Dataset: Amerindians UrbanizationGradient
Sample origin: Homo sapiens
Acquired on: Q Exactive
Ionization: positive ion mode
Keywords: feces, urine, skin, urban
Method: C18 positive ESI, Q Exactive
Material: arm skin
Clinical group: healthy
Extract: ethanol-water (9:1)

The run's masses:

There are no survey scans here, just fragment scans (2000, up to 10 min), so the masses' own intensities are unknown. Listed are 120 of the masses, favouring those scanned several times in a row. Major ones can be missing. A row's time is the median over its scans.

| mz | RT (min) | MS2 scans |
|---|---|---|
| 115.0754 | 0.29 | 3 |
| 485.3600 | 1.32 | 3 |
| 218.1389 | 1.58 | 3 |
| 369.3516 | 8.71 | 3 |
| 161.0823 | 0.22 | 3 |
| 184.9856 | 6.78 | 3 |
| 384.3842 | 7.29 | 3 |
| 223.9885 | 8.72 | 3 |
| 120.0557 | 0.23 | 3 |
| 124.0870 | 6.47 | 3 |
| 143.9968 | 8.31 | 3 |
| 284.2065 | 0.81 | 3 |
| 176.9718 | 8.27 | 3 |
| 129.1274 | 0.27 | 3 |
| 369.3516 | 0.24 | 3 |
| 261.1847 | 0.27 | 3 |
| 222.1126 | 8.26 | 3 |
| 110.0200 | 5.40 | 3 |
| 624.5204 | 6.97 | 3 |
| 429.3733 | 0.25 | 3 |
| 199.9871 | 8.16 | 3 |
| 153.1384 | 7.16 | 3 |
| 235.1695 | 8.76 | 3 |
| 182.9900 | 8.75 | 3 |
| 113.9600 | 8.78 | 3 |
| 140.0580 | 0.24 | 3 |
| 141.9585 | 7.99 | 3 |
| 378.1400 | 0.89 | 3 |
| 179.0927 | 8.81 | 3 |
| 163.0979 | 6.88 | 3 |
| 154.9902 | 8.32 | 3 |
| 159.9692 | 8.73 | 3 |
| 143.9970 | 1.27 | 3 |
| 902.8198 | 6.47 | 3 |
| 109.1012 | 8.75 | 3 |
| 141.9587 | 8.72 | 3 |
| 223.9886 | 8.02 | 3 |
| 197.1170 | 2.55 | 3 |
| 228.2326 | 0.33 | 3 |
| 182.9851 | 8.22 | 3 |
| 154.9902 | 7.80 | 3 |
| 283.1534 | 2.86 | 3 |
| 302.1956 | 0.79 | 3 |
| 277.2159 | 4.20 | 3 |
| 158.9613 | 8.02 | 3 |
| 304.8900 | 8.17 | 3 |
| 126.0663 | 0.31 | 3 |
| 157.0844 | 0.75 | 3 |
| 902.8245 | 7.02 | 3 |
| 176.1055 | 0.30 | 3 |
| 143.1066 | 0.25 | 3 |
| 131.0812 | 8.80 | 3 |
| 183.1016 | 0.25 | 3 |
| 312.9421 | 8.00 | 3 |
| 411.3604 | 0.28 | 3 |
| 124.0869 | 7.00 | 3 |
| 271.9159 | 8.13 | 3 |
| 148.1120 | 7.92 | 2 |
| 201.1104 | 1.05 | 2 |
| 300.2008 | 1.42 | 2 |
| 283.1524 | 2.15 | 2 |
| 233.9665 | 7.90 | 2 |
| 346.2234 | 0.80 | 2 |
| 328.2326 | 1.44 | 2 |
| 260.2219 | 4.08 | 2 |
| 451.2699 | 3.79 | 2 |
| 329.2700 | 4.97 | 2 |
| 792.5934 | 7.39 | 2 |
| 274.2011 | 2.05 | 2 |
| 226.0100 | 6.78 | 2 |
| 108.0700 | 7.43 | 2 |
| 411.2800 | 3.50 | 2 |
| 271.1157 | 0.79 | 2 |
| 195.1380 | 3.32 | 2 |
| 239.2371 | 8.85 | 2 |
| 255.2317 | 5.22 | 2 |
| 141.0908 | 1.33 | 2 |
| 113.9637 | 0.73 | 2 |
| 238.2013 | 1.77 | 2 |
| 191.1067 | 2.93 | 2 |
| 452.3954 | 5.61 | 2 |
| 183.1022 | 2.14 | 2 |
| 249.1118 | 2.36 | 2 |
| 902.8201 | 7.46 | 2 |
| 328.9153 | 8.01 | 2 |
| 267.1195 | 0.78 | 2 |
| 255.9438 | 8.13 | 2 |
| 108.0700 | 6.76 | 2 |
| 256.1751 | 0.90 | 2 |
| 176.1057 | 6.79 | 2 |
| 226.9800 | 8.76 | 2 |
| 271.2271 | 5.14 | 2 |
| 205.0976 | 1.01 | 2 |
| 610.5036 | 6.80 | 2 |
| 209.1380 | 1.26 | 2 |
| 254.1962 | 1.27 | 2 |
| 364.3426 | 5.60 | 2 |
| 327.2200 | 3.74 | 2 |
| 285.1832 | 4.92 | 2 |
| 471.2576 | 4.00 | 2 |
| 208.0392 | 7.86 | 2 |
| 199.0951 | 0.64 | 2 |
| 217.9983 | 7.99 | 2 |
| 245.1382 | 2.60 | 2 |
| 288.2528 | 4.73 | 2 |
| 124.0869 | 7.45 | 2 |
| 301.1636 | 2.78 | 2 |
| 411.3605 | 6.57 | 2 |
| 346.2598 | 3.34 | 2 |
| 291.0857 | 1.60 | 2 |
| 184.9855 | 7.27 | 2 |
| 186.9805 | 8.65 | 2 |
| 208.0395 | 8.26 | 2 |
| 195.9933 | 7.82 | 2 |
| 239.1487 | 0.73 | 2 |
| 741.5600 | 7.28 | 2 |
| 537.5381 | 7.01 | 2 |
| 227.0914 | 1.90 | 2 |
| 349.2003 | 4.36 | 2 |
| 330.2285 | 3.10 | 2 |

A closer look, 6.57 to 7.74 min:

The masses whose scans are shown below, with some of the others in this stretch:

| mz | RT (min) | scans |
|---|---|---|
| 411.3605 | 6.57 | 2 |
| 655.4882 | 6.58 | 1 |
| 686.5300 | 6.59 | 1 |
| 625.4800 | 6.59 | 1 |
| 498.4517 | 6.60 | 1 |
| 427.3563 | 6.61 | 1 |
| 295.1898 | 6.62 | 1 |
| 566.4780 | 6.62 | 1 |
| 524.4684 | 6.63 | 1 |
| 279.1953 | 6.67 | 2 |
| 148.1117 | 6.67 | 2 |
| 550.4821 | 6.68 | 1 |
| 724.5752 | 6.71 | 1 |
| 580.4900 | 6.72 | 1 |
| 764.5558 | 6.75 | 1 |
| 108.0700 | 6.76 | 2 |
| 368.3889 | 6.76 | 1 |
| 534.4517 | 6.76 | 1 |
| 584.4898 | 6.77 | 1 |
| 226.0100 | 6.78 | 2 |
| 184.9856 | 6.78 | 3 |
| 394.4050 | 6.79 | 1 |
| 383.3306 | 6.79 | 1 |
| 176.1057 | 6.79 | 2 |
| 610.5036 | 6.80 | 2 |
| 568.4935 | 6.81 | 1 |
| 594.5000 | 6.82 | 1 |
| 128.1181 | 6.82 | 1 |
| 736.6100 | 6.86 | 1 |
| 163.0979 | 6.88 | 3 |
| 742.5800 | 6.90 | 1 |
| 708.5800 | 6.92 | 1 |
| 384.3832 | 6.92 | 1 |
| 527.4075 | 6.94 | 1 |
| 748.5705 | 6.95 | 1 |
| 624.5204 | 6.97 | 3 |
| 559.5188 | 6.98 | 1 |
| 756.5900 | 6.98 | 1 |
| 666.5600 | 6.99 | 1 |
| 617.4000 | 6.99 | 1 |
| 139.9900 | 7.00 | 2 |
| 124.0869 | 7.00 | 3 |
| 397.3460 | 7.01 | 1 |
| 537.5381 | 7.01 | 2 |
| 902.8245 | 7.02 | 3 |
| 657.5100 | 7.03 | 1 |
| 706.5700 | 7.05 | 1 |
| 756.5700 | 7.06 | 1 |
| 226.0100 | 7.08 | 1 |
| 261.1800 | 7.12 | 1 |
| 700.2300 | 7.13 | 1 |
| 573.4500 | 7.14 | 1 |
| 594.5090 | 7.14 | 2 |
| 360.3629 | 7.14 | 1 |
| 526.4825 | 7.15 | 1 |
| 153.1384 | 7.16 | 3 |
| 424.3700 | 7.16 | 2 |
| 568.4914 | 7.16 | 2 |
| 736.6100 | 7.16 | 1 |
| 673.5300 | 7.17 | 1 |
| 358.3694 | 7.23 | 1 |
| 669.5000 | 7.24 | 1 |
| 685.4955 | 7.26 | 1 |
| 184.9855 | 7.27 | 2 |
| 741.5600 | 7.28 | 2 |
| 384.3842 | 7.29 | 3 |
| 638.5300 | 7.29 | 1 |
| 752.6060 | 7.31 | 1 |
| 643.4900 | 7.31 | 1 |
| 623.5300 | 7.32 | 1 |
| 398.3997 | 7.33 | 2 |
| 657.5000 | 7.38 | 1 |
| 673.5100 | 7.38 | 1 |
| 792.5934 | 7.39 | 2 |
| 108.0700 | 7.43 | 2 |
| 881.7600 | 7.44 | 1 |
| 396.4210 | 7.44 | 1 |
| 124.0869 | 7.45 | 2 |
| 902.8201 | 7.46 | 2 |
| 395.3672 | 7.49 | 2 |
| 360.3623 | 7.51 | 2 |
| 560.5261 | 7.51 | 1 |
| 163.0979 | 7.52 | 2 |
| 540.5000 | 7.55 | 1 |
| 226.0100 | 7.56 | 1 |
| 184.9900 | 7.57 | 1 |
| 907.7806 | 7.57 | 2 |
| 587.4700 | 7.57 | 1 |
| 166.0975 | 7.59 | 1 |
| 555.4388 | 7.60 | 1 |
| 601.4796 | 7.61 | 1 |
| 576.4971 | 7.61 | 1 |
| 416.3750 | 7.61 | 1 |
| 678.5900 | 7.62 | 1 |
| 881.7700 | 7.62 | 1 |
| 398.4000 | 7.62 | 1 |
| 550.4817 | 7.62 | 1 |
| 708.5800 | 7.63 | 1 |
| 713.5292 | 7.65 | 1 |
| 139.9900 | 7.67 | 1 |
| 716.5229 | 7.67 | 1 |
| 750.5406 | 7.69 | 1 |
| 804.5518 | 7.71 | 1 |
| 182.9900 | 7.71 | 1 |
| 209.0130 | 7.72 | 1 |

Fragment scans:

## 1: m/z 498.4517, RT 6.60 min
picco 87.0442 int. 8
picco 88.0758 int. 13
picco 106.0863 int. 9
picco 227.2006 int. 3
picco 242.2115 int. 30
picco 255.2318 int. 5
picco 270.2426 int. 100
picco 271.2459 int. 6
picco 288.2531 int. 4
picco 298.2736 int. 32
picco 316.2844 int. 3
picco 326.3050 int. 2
Composition C30H60NO4+; not identified further. Class: Fatty Acyls.
Assigned peaks:
- 298.2736 = C18H36NO2+
- 270.2426 = C16H32NO2+
- 255.2318 = C16H31O2+
- 242.2115 = C14H28NO2+
- 106.0863 = C4H12NO2+
- 88.0758 = C4H10NO+
- 87.0442 = C4H7O2+

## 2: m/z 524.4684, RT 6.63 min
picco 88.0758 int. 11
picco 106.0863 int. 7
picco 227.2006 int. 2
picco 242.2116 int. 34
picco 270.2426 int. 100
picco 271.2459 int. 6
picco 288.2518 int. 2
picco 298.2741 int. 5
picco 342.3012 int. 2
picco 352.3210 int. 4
Formula candidates: C32H62NO4+ 0.80. Assuming C32H62NO4+: fragment formulas: 352.3210 C22H42NO2+, 298.2741 C18H36NO2+, 270.2426 C16H32NO2+, 242.2116 C14H28NO2+.

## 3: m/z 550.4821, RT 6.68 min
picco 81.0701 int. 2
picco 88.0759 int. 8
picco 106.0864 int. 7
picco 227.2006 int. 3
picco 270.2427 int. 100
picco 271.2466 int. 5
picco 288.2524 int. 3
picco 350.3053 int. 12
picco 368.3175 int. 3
Formula candidates: C34H64NO4+ 0.87. Assuming C34H64NO4+: peaks explained: 350.3053 C22H40NO2+, 270.2427 C16H32NO2+.

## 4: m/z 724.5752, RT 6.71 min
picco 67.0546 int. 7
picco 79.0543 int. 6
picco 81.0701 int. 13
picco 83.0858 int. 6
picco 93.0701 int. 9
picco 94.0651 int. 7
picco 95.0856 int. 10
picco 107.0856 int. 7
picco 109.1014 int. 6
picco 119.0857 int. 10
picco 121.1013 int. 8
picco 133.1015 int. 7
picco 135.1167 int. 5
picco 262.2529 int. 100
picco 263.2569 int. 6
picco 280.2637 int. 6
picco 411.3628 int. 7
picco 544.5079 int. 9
C42H77NO8, [M+H]+: HexCer 18:2;O2/18:1 or an isomer (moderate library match).
Assigned peaks:
- 544.5079 = C36H66NO2+
- 280.2637 = C18H34NO+
- 262.2529 = C18H32N+
- 135.1167 = C10H15+
- 133.1015 = C10H13+
- 119.0857 = C9H11+
- 109.1014 = C8H13+
- 107.0856 = C8H11+
- 95.0856 = C7H11+
- 94.0651 = C6H8N+
- 93.0701 = C7H9+

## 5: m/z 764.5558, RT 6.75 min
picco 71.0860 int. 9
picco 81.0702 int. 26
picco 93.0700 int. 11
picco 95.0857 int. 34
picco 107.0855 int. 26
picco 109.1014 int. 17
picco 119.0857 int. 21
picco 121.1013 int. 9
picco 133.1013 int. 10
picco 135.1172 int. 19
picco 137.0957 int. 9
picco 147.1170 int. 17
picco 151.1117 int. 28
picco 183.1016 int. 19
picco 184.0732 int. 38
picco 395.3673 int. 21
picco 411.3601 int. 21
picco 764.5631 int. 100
Lipid: PC O-36:6 (C44H78NO7P, [M+H]+).
Assigned peaks:
- 764.5631 = C44H79NO7P+ precursor
- 411.3601 = C29H47O+
- 395.3673 = C29H47+
- 184.0732 = C5H15NO4P+
- 183.1016 = C10H15O3+
- 151.1117 = C10H15O+
- 147.1170 = C11H15+
- 137.0957 = C9H13O+
- 135.1172 = C10H15+
- 133.1013 = C10H13+
- 119.0857 = C9H11+
- 109.1014 = C8H13+
- 107.0855 = C8H11+
- 95.0857 = C7H11+
- 93.0700 = C7H9+
- 81.0702 = C6H9+
- 71.0860 = C5H11+

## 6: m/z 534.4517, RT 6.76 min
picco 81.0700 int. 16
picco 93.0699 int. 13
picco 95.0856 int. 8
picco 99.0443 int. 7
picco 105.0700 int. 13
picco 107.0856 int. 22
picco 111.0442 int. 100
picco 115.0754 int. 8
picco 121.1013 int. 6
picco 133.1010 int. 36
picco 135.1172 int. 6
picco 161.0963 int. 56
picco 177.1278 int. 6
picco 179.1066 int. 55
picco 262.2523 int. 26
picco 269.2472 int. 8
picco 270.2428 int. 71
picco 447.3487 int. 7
Composition C33H60NO4+; not identified further.
Assigned peaks:
- 447.3487 = C28H47O4+
- 270.2428 = C16H32NO2+
- 269.2472 = C17H33O2+
- 262.2523 = C18H32N+
- 179.1066 = C11H15O2+
- 177.1278 = C12H17O+
- 161.0963 = C11H13O+
- 135.1172 = C10H15+
- 133.1010 = C10H13+
- 115.0754 = C6H11O2+
- 111.0442 = C6H7O2+
- 107.0856 = C8H11+
- 105.0700 = C8H9+
- 99.0443 = C5H7O2+
- 95.0856 = C7H11+
- 93.0699 = C7H9+
- 81.0700 = C6H9+

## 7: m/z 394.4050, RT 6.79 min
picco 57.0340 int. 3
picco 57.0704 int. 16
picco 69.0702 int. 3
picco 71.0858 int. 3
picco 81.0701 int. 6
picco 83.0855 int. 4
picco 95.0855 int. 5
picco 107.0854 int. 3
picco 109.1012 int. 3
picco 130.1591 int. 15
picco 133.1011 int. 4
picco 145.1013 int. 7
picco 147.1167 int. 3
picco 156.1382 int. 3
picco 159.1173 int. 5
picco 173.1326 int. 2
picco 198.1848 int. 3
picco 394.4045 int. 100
Tentative composition C26H52NO+.
Ranked candidates for C26H51NO [M+H]+:
- 39% N-octyloctadec-9-enamide, CCCCCCCCC=CCCCCCCCC(=O)NCCCCCCCC
- 61% none of these
Assigned peaks:
- 394.4045 = C26H52NO+ precursor
- 198.1848 = C12H24NO+
- 156.1382 = C9H18NO+
- 147.1167 = C11H15+
- 133.1011 = C10H13+
- 130.1591 = C8H20N+
- 109.1012 = C8H13+
- 107.0854 = C8H11+
- 95.0855 = C7H11+
- 83.0855 = C6H11+
- 81.0701 = C6H9+
- 71.0858 = C5H11+
- 69.0702 = C5H9+
- 57.0704 = C4H9+
- 57.0340 = C3H5O+

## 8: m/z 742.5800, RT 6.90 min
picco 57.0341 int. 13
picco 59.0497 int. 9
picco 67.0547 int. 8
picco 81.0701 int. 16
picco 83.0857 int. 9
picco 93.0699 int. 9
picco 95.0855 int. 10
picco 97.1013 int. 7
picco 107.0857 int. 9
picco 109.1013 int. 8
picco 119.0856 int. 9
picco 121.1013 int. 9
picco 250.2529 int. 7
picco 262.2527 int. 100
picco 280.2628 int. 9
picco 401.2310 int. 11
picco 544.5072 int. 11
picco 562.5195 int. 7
Lipid HexCer 36:2;O3 (C42H79NO9, [M+H]+); chains and positions are not fixed.
Assigned peaks:
- 562.5195 = C36H68NO3+
- 544.5072 = C36H66NO2+
- 401.2310 = C24H33O5+
- 280.2628 = C18H34NO+
- 262.2527 = C18H32N+
- 250.2529 = C17H32N+
- 119.0856 = C9H11+
- 109.1013 = C8H13+
- 107.0857 = C8H11+
- 97.1013 = C7H13+
- 95.0855 = C7H11+
- 93.0699 = C7H9+
- 83.0857 = C6H11+
- 81.0701 = C6H9+
- 67.0547 = C5H7+
- 59.0497 = C3H7O+
- 57.0341 = C3H5O+

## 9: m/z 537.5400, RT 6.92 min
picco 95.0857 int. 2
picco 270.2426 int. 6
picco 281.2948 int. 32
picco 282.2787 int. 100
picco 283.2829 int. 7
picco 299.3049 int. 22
[M+H]+ of C34H68N2O2; probably N-[2-(hexadecanoylamino)ethyl]hexadecanamide, CCCCCCCCCCCCCCCC(=O)NCCNC(=O)CCCCCCCCCCCCCCC or a near isomer. Class: Fatty Acyls.
Assigned peaks:
- 299.3049 = C18H39N2O+
- 282.2787 = C18H36NO+
- 281.2948 = C18H37N2+
- 270.2426 = C16H32NO2+

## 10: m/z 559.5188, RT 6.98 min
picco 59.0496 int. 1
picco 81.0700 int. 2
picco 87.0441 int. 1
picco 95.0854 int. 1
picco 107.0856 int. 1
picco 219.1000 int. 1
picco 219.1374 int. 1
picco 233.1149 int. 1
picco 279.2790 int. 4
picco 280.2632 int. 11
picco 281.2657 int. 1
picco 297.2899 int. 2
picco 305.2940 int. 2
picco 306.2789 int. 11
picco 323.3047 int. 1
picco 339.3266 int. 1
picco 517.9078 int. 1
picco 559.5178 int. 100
Appears at about the same time as scan 9, and together they fit one molecule, C34H68N2O2, as [M+H]+ there and [M+Na]+ here. That would make the ion C34H68N2NaO2+.
Assigned peaks:
- 559.5178 = C34H68N2NaO2+ precursor
- 339.3266 = C22H43O2+
- 306.2789 = C20H36NO+
- 297.2899 = C18H37N2O+
- 280.2632 = C18H34NO+
- 107.0856 = C8H11+
- 95.0854 = C7H11+
- 87.0441 = C4H7O2+
- 81.0700 = C6H9+
- 59.0496 = C3H7O+

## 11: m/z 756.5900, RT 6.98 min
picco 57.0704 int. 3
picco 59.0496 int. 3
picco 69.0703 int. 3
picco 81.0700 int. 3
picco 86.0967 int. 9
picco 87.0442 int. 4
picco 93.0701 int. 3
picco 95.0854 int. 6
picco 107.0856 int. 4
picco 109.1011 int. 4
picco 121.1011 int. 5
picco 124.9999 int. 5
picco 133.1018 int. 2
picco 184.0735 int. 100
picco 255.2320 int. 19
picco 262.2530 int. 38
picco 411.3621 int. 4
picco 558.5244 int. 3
Tentative composition C43H83NO7P+. Class: Glycerophospholipids.
Assigned peaks:
- 262.2530 = C18H32N+
- 255.2320 = C16H31O2+
- 184.0735 = C5H15NO4P+
- 124.9999 = C2H6O4P+
- 95.0854 = C7H11+
- 86.0967 = C5H12N+

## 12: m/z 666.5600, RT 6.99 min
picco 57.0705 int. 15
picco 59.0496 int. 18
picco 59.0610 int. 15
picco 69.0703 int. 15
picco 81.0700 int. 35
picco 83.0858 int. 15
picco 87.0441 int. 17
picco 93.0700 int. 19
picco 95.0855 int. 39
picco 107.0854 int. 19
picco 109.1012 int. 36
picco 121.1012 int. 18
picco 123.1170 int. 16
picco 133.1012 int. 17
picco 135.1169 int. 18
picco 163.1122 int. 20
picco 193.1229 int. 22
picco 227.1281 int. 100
Low-mass fragments fit 163.1122 C11H15O+, 135.1169 C10H15+, 133.1012 C10H13+, 123.1170 C9H15+, 109.1012 C8H13+, 107.0854 C8H11+, 95.0855 C7H11+, 93.0700 C7H9+, 87.0441 C4H7O2+, 83.0858 C6H11+, 81.0700 C6H9+, 69.0703 C5H9+, 59.0610 C2H7N2+, 59.0496 C3H7O+, 57.0705 C4H9+.

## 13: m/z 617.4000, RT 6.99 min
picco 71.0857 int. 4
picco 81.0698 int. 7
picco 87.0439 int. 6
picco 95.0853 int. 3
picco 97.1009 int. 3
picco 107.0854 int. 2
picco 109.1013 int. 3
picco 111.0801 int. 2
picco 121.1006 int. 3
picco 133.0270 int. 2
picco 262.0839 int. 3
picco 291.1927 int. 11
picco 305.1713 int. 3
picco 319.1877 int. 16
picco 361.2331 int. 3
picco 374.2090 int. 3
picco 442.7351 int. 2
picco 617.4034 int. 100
Low-mass fragments fit 109.1013 C8H13+, 107.0854 C8H11+, 97.1009 C7H13+, 95.0853 C7H11+, 87.0439 C4H7O2+, 81.0698 C6H9+, 71.0857 C5H11+.

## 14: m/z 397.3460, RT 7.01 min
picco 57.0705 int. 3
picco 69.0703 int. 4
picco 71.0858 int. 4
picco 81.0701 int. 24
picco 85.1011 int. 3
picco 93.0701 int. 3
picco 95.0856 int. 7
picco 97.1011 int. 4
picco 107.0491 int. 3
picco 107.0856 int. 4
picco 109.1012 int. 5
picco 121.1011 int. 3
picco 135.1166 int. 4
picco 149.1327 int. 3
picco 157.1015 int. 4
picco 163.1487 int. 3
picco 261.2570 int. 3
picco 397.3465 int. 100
Likely formula C28H44O ([M+H]+, ion C28H45O+). Class: Steroids and steroid derivatives.
Ranked candidates for C28H44O [M+H]+:
- 10% campesta-3,5-dien-7-one, CC(C)C(C)CCC(C)C1CCC2C3C(=O)C=C4C=CCCC4(C)C3CCC12C
- 90% none of these
Assigned peaks:
- 397.3465 = C28H45O+ precursor
- 261.2570 = C19H33+
- 163.1487 = C12H19+
- 157.1015 = C12H13+
- 149.1327 = C11H17+
- 135.1166 = C10H15+
- 109.1012 = C8H13+
- 107.0856 = C8H11+
- 107.0491 = C7H7O+
- 97.1011 = C7H13+
- 95.0856 = C7H11+
- 93.0701 = C7H9+
- 85.1011 = C6H13+
- 81.0701 = C6H9+
- 71.0858 = C5H11+
- 69.0703 = C5H9+
- 57.0705 = C4H9+

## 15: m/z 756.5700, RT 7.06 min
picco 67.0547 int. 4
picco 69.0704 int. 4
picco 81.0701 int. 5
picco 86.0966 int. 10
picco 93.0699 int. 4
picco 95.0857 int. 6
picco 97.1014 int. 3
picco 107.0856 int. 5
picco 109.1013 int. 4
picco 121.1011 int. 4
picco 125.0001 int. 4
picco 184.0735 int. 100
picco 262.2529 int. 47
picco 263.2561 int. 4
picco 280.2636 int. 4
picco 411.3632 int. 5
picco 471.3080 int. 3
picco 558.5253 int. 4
Formula candidates: C46H79NO5P+ 0.09. Low-mass fragments fit 95.0857 C7H11+, 86.0966 C5H12N+, 81.0701 C6H9+.

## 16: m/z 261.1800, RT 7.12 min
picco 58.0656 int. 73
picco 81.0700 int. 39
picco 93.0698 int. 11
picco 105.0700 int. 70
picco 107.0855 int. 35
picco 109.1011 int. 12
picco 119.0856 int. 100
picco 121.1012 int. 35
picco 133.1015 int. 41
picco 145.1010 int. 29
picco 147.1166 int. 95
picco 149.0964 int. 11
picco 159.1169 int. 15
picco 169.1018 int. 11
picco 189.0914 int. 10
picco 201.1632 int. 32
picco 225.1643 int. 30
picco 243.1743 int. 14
Formula candidates: C12H25N2O4+ 0.17. Low-mass fragments fit 109.1011 C8H13+, 81.0700 C6H9+, 58.0656 C3H8N+.

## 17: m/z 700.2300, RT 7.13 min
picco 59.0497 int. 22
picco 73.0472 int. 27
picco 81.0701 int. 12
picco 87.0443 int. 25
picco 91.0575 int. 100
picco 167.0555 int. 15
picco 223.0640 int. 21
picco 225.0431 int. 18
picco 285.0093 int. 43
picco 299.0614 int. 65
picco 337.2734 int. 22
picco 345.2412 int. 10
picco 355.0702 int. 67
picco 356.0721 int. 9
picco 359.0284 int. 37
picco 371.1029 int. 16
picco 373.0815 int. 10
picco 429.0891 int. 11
Reads as siloxane background ion.

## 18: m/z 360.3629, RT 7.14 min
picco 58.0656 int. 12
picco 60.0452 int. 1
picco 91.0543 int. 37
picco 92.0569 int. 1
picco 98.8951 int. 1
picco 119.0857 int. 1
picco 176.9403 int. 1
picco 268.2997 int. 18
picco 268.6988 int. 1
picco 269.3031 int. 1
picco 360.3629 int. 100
Cetalkonium, CCCCCCCCCCCCCCCC[N+](C)(C)Cc1ccccc1 or a close isomer (C25H46N, [M]+). Class: Benzene and substituted derivatives.
Assigned peaks:
- 360.3629 = C25H46N+ precursor
- 268.2997 = C18H38N+
- 91.0543 = C7H7+
- 58.0656 = C3H8N+

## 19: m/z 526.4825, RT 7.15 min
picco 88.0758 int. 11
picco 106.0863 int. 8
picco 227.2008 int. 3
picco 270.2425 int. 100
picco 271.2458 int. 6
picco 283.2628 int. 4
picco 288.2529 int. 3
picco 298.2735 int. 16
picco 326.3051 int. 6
Composition C32H64NO4+; not identified further. Class: Fatty Acyls.
Assigned peaks:
- 326.3051 = C20H40NO2+
- 298.2735 = C18H36NO2+
- 270.2425 = C16H32NO2+
- 106.0863 = C4H12NO2+
- 88.0758 = C4H10NO+

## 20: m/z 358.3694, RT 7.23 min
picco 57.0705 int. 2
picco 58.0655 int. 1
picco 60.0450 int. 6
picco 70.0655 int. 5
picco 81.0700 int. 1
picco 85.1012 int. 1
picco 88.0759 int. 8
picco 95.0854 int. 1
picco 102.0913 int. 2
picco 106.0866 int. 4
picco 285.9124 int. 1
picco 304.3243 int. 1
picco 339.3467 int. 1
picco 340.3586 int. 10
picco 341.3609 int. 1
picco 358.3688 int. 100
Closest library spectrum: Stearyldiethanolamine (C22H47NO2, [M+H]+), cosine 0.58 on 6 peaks; too weak to name it. Formula candidates: C22H48NO2+ 0.89. If right, neutral C22H47NO2, [M+H]+. Assuming C22H48NO2+: fragment formulas: 340.3586 C22H46NO+, 106.0866 C4H12NO2+, 102.0913 C5H12NO+, 95.0854 C7H11+, 88.0759 C4H10NO+, 85.1012 C6H13+, 81.0700 C6H9+, 70.0655 C4H8N+, 60.0450 C2H6NO+, 58.0655 C3H8N+, 57.0705 C4H9+. Neutral losses: H2O to 340.3586.

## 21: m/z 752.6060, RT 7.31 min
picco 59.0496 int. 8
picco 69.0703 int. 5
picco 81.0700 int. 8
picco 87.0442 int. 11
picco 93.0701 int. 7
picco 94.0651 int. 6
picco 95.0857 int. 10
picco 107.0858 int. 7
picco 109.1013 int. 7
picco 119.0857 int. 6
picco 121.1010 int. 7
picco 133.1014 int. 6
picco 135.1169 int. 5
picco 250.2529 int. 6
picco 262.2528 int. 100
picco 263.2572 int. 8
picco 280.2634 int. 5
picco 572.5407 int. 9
Composition C44H82NO8+; not identified further.
Assigned peaks:
- 572.5407 = C38H70NO2+
- 280.2634 = C18H34NO+
- 262.2528 = C18H32N+
- 250.2529 = C17H32N+
- 135.1169 = C10H15+
- 133.1014 = C10H13+
- 119.0857 = C9H11+
- 109.1013 = C8H13+
- 107.0858 = C8H11+
- 95.0857 = C7H11+
- 94.0651 = C6H8N+
- 93.0701 = C7H9+
- 87.0442 = C4H7O2+
- 81.0700 = C6H9+
- 69.0703 = C5H9+
- 59.0496 = C3H7O+

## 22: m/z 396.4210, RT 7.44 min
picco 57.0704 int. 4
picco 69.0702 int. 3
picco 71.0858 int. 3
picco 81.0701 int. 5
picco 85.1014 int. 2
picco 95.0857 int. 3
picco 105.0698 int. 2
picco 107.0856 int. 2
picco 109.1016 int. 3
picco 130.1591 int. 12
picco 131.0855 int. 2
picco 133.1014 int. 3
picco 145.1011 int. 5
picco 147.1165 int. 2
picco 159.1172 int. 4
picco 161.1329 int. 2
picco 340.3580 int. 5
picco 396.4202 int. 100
Likely formula C26H53NO ([M+H]+, ion C26H54NO+). Class: Fatty Acyls.
Ranked candidates for C26H53NO [M+H]+:
- 20% N,N-dibutyloctadecanamide, CCCCCCCCCCCCCCCCCC(=O)N(CCCC)CCCC
- 4% N,N-bis(2-methylpropyl)octadecanamide, CCCCCCCCCCCCCCCCCC(=O)N(CC(C)C)CC(C)C
- 76% none of these
Assigned peaks:
- 396.4202 = C26H54NO+ precursor
- 340.3580 = C22H46NO+
- 130.1591 = C8H20N+
- 109.1016 = C8H13+
- 107.0856 = C8H11+
- 95.0857 = C7H11+
- 85.1014 = C6H13+
- 81.0701 = C6H9+
- 71.0858 = C5H11+
- 69.0702 = C5H9+
- 57.0704 = C4H9+

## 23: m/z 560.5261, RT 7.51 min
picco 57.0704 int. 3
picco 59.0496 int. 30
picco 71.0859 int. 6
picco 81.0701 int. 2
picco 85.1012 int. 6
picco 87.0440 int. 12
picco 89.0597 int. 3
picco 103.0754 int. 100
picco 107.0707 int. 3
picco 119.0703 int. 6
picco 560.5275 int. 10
Formula candidates: C33H70NO5+ 0.72. If right, neutral C33H66O5, [M+NH4]+. Assuming C33H70NO5+: assigned ions: 119.0703 C5H11O3+, 103.0754 C5H11O2+, 87.0440 C4H7O2+, 85.1012 C6H13+, 71.0859 C5H11+, 59.0496 C3H7O+.

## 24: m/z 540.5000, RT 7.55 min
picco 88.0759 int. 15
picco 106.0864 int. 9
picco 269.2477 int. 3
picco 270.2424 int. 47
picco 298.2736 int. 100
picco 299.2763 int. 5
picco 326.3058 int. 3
Tentative composition C33H66NO4+.
Assigned peaks:
- 298.2736 = C18H36NO2+
- 270.2424 = C16H32NO2+
- 106.0864 = C4H12NO2+
- 88.0759 = C4H10NO+

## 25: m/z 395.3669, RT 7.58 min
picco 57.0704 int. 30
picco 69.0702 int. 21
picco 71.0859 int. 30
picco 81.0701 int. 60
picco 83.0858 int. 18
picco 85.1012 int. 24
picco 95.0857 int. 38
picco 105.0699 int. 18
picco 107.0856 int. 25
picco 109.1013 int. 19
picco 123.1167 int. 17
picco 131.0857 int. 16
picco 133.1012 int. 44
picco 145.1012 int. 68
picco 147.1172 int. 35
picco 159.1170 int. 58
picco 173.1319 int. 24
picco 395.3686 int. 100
Likely formula C29H50O2 ([M+H-2H2O]+, ion C29H47+). Class: Steroids and steroid derivatives.
Assigned peaks:
- 395.3686 = C29H47+ precursor
- 173.1319 = C13H17+
- 159.1170 = C12H15+
- 147.1172 = C11H15+
- 145.1012 = C11H13+
- 133.1012 = C10H13+
- 131.0857 = C10H11+
- 123.1167 = C9H15+
- 109.1013 = C8H13+
- 107.0856 = C8H11+
- 105.0699 = C8H9+
- 95.0857 = C7H11+
- 85.1012 = C6H13+
- 83.0858 = C6H11+
- 81.0701 = C6H9+
- 71.0859 = C5H11+
- 69.0702 = C5H9+
- 57.0704 = C4H9+

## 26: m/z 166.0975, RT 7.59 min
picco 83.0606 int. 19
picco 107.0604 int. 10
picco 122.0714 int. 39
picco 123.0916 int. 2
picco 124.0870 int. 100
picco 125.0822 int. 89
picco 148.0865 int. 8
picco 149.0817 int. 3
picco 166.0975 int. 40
Likely formula C8H11N3O ([M+H]+, ion C8H12N3O+).
Ranked candidates for C8H11N3O [M+H]+:
- 5% N-[(2-methylpyrimidin-4-yl)methyl]acetamide, CC(=O)NCc1ccnc(C)n1
- 5% CC(=O)Cc1cnc(C)nc1N (in silico)
- 3% Cc1ncc(CCC=O)c(N)n1 (in silico)
- 87% none of these
Assigned peaks:
- 166.0975 = C8H12N3O+ precursor
- 148.0865 = C8H10N3+
- 124.0870 = C6H10N3+
- 122.0714 = C6H8N3+
- 107.0604 = C6H7N2+
- 83.0606 = C4H7N2+

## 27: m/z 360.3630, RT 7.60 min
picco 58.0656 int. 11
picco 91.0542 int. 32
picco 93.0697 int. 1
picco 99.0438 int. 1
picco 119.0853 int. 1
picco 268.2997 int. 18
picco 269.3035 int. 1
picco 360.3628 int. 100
Composition C25H46N+; not identified further. Class: Benzene and substituted derivatives.
Assigned peaks:
- 360.3628 = C25H46N+ precursor
- 268.2997 = C18H38N+
- 91.0542 = C7H7+
- 58.0656 = C3H8N+

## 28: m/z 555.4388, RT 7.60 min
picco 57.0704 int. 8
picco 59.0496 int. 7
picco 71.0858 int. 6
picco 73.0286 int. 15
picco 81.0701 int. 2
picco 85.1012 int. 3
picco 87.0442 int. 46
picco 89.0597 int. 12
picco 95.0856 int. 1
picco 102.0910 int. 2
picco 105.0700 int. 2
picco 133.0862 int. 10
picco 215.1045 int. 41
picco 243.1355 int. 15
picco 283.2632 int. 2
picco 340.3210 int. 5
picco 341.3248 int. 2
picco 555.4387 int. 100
Low-mass fragments fit 89.0597 C4H9O2+, 87.0442 C4H7O2+, 85.1012 C6H13+, 73.0286 C3H5O2+, 71.0858 C5H11+, 59.0496 C3H7O+, 57.0704 C4H9+. Commonly read as 89.0597 (polyethylene glycol unit), though other structures fit.

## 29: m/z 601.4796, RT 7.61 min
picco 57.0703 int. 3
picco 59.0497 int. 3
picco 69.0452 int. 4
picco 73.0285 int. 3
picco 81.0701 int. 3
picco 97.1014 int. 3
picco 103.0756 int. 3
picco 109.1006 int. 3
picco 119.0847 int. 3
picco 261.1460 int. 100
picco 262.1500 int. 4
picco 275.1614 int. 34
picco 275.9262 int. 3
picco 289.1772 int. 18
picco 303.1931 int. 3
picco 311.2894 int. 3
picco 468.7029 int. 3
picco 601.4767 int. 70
Formula candidates: C33H65N2O7+ 0.19.

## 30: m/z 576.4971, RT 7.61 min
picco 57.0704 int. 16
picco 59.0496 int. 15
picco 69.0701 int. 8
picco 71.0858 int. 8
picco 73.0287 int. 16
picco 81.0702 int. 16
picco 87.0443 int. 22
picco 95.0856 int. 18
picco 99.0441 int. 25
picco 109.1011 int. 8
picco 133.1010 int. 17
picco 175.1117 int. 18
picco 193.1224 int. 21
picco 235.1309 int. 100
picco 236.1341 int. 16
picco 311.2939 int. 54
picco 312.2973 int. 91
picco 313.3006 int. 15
Likely formula C34H67NO4 ([M+Na]+, ion C34H67NNaO4+). This scan alone may not settle the call.
Assigned peaks:
- 311.2939 = C20H39O2+
- 235.1309 = C12H20NaO3+
- 193.1224 = C12H17O2+
- 175.1117 = C12H15O+
- 133.1010 = C10H13+
- 109.1011 = C8H13+
- 99.0441 = C5H7O2+
- 95.0856 = C7H11+
- 87.0443 = C4H7O2+
- 81.0702 = C6H9+
- 73.0287 = C3H5O2+
- 71.0858 = C5H11+
- 69.0701 = C5H9+
- 59.0496 = C3H7O+
- 57.0704 = C4H9+

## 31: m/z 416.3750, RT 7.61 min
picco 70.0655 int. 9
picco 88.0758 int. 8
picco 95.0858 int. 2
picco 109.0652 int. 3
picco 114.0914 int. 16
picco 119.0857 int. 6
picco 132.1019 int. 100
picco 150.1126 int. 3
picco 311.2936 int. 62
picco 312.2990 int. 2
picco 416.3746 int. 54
[M+H]+ of C24H49NO4; a weak lead is CCCCCCCCCCCCCCCCCC(=O)OCCN(CCO)CCO or something close to it. Class: Fatty Acyls.
Assigned peaks:
- 416.3746 = C24H50NO4+ precursor
- 311.2936 = C20H39O2+
- 132.1019 = C6H14NO2+
- 119.0857 = C9H11+
- 114.0914 = C6H12NO+
- 88.0758 = C4H10NO+
- 70.0655 = C4H8N+

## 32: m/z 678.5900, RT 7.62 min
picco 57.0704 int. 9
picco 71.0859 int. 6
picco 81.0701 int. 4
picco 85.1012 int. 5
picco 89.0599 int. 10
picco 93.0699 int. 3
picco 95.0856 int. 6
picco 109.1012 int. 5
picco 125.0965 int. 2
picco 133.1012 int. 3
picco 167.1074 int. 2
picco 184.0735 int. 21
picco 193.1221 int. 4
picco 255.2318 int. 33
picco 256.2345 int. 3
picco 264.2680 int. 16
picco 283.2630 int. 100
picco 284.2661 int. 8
Formula candidates: C38H80NO8+ 0.14. Low-mass fragments fit 95.0856 C7H11+, 89.0599 C4H9O2+, 85.1012 C6H13+, 71.0859 C5H11+, 57.0704 C4H9+.

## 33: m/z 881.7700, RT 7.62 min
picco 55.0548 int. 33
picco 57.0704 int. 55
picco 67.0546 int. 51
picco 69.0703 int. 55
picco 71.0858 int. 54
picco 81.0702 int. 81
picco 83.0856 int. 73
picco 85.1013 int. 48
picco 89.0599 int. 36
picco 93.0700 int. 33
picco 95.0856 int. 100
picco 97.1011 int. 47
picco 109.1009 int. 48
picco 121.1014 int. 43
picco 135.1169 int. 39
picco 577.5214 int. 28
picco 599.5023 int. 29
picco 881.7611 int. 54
Low-mass fragments fit 135.1169 C10H15+, 109.1009 C8H13+, 97.1011 C7H13+, 95.0856 C7H11+, 93.0700 C7H9+, 89.0599 C4H9O2+, 85.1013 C6H13+, 83.0856 C6H11+, 81.0702 C6H9+, 71.0858 C5H11+, 69.0703 C5H9+, 67.0546 C5H7+, 57.0704 C4H9+, 55.0548 C4H7+. Commonly read as 89.0599 (polyethylene glycol unit), though other structures fit.

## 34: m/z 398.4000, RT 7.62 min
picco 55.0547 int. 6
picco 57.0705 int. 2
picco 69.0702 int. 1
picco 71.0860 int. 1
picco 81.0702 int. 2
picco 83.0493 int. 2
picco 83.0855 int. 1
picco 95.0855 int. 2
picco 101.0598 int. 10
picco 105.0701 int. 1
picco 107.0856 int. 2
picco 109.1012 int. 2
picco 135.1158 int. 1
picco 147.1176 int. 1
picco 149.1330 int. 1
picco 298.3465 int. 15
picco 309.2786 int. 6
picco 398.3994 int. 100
Tentative composition C25H52NO2+.
Ranked candidates for C25H52NO2 [M]+:
- 20% CCCCCCCCCCCCCCCCCC[N+](C)(C)CCCCC(=O)O (in silico)
- 80% none of these
Assigned peaks:
- 398.3994 = C25H52NO2+ precursor
- 298.3465 = C20H44N+
- 149.1330 = C11H17+
- 147.1176 = C11H15+
- 109.1012 = C8H13+
- 107.0856 = C8H11+
- 105.0701 = C8H9+
- 101.0598 = C5H9O2+
- 95.0855 = C7H11+
- 83.0855 = C6H11+
- 83.0493 = C5H7O+
- 81.0702 = C6H9+
- 71.0860 = C5H11+
- 69.0702 = C5H9+
- 57.0705 = C4H9+
- 55.0547 = C4H7+

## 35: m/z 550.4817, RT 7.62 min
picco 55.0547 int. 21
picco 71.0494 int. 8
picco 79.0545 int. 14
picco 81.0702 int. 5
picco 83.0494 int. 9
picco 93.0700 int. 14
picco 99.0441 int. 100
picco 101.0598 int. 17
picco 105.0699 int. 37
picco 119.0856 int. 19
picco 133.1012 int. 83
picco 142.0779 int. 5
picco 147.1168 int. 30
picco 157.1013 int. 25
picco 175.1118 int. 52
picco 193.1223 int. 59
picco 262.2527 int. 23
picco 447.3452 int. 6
Formula candidates: C34H64NO4+ 0.78. Assuming C34H64NO4+: fragment formulas: 262.2527 C18H32N+, 193.1223 C12H17O2+, 175.1118 C12H15O+, 157.1013 C12H13+, 147.1168 C11H15+, 133.1012 C10H13+, 119.0856 C9H11+, 105.0699 C8H9+, 101.0598 C5H9O2+, 99.0441 C5H7O2+, 93.0700 C7H9+, 83.0494 C5H7O+, 81.0702 C6H9+, 79.0545 C6H7+, 71.0494 C4H7O+, 55.0547 C4H7+.

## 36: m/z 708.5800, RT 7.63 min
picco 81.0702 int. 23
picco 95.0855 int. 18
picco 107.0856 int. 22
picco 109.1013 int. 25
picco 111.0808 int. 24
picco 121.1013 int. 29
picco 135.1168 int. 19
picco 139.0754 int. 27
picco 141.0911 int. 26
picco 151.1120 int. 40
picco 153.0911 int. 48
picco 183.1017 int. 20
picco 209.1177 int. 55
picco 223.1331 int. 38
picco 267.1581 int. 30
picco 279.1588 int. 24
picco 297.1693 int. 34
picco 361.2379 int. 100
Formula candidates: C42H78NO7+ 0.29. Low-mass fragments fit 151.1120 C10H15O+, 135.1168 C10H15+, 111.0808 C7H11O+, 109.1013 C8H13+, 107.0856 C8H11+, 95.0855 C7H11+, 81.0702 C6H9+.

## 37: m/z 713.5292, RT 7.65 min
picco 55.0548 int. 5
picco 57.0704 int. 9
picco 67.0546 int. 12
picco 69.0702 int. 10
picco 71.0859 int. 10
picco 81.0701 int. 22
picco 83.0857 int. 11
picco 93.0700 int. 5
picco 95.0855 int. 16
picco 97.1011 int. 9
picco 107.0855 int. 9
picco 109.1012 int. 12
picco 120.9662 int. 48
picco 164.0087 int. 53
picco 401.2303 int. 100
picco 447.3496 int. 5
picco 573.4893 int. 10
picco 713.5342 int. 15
Low-mass fragments fit 109.1012 C8H13+, 107.0855 C8H11+, 97.1011 C7H13+, 95.0855 C7H11+, 93.0700 C7H9+, 83.0857 C6H11+, 81.0701 C6H9+, 71.0859 C5H11+, 69.0702 C5H9+, 67.0546 C5H7+, 57.0704 C4H9+, 55.0548 C4H7+.

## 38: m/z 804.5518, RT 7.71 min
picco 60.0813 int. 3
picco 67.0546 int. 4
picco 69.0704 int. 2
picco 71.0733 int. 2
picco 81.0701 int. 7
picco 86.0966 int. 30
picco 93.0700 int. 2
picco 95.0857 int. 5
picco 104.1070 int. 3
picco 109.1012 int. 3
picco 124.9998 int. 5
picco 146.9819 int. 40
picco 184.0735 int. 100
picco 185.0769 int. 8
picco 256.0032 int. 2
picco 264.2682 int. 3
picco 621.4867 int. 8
Tentative composition C44H80NNaO8P+. Class: Glycerophospholipids.
Assigned peaks:
- 146.9819 = C2H5NaO4P+
- 95.0857 = C7H11+
- 86.0966 = C5H12N+
- 81.0701 = C6H9+
- 67.0546 = C5H7+

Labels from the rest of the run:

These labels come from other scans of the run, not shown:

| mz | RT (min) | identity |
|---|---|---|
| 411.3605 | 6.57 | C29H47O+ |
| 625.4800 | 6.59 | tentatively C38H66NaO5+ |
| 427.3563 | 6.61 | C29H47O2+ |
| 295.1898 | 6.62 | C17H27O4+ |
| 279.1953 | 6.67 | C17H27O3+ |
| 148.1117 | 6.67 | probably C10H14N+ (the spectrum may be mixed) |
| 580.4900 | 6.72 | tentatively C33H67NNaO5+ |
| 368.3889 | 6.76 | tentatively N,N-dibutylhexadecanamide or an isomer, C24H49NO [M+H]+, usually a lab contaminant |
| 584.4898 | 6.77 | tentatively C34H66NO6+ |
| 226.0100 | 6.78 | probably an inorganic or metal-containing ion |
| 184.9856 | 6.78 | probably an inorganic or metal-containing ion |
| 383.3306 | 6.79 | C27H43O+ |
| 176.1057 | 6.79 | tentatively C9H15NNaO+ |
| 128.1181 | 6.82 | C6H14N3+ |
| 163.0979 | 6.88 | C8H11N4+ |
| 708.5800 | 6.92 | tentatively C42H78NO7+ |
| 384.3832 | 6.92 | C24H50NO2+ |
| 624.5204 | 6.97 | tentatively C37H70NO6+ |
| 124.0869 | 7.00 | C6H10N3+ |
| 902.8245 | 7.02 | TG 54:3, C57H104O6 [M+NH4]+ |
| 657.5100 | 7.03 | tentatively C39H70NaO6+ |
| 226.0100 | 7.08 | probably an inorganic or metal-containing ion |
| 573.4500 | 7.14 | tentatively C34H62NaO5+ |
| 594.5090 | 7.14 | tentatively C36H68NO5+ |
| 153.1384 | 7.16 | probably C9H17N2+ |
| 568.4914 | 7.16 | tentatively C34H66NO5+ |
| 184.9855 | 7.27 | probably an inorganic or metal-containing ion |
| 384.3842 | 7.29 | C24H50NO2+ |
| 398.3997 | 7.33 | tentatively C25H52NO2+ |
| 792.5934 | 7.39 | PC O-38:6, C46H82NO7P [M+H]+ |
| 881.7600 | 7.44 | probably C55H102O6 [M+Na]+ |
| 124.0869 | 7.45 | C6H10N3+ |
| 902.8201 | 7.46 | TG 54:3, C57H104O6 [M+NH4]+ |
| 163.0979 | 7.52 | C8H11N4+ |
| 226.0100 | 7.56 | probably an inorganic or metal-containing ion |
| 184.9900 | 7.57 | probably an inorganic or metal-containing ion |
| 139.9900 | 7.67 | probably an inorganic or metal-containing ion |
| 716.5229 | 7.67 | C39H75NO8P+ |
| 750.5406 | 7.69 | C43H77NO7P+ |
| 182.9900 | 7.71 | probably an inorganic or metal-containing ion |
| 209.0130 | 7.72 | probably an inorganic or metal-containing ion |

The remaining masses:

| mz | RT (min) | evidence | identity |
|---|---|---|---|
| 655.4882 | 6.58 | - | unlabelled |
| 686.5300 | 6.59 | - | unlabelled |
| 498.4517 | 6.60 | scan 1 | C30H60NO4+ |
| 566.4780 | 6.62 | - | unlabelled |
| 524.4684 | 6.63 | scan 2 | unlabelled |
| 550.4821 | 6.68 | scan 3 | unlabelled |
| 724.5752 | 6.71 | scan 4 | tentatively HexCer 18:2;O2/18:1 or an isomer, C42H77NO8 [M+H]+ |
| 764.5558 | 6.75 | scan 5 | PC O-36:6, C44H78NO7P [M+H]+ |
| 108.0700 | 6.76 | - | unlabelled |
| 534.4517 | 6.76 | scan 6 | C33H60NO4+ |
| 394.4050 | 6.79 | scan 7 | tentatively C26H52NO+ |
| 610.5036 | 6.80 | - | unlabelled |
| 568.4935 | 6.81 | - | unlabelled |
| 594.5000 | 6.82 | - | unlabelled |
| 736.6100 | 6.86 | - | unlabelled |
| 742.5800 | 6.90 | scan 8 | HexCer 36:2;O3, C42H79NO9 [M+H]+ |
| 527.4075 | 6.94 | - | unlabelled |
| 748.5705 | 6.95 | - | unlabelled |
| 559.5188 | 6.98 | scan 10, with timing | probably [M+Na]+ of the molecule that gives 537.5381 (likely N-[2-(hexadecanoylamino)ethyl]hexadecanamide or an isomer), usually a lab contaminant |
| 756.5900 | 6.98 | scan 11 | tentatively C43H83NO7P+ |
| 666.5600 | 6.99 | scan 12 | unlabelled |
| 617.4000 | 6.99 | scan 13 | unlabelled |
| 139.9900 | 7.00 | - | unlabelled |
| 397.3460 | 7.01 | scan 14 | probably C28H44O [M+H]+ |
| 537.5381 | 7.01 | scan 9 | likely N-[2-(hexadecanoylamino)ethyl]hexadecanamide or an isomer, C34H68N2O2 [M+H]+, usually a lab contaminant |
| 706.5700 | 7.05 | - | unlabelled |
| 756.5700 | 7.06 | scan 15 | unlabelled |
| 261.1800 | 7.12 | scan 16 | unlabelled |
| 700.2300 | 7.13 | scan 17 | probably a siloxane background ion |
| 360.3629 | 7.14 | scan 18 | Cetalkonium or an isomer, C25H46N [M]+, usually a lab contaminant |
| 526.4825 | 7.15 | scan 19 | C32H64NO4+ |
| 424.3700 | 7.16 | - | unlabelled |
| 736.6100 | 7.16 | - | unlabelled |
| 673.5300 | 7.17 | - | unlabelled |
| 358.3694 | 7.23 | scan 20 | unlabelled |
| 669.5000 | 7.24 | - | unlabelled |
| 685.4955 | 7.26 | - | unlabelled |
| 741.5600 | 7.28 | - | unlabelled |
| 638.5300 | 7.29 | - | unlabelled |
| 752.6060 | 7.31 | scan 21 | C44H82NO8+ |
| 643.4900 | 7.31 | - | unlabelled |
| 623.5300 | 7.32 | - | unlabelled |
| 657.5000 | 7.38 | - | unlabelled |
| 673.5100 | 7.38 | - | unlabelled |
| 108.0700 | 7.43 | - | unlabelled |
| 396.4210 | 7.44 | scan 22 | probably C26H53NO [M+H]+ |
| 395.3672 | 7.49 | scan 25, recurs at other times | probably C29H50O2 [M+H-2H2O]+ (perhaps background, or a peak's tail) |
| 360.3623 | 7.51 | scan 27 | C25H46N+ |
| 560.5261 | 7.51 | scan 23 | unlabelled |
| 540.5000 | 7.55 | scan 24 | tentatively C33H66NO4+ |
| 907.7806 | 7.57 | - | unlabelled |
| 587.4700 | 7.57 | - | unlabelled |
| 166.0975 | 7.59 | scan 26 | probably C8H11N3O [M+H]+ |
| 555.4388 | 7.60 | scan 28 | unlabelled |
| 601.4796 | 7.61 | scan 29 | unlabelled |
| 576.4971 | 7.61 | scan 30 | probably C34H67NO4 [M+Na]+ |
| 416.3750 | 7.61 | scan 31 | tentatively CCCCCCCCCCCCCCCCCC(=O)OCCN(CCO)CCO or an isomer, C24H49NO4 [M+H]+, usually a lab contaminant |
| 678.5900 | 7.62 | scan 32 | unlabelled |
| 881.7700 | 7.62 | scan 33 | unlabelled |
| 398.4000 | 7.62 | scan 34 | tentatively C25H52NO2+ |
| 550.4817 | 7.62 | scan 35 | unlabelled |
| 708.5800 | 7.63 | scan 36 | unlabelled |
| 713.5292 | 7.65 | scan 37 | unlabelled |
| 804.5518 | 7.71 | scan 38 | tentatively C44H80NNaO8P+ |

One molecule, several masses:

- At 7.01 min, 2 masses probably come from one molecule, likely N-[2-(hexadecanoylamino)ethyl]hexadecanamide or an isomer (C34H68N2O2), usually a lab contaminant: 537.5381 [M+H]+ and 559.5188 [M+Na]+.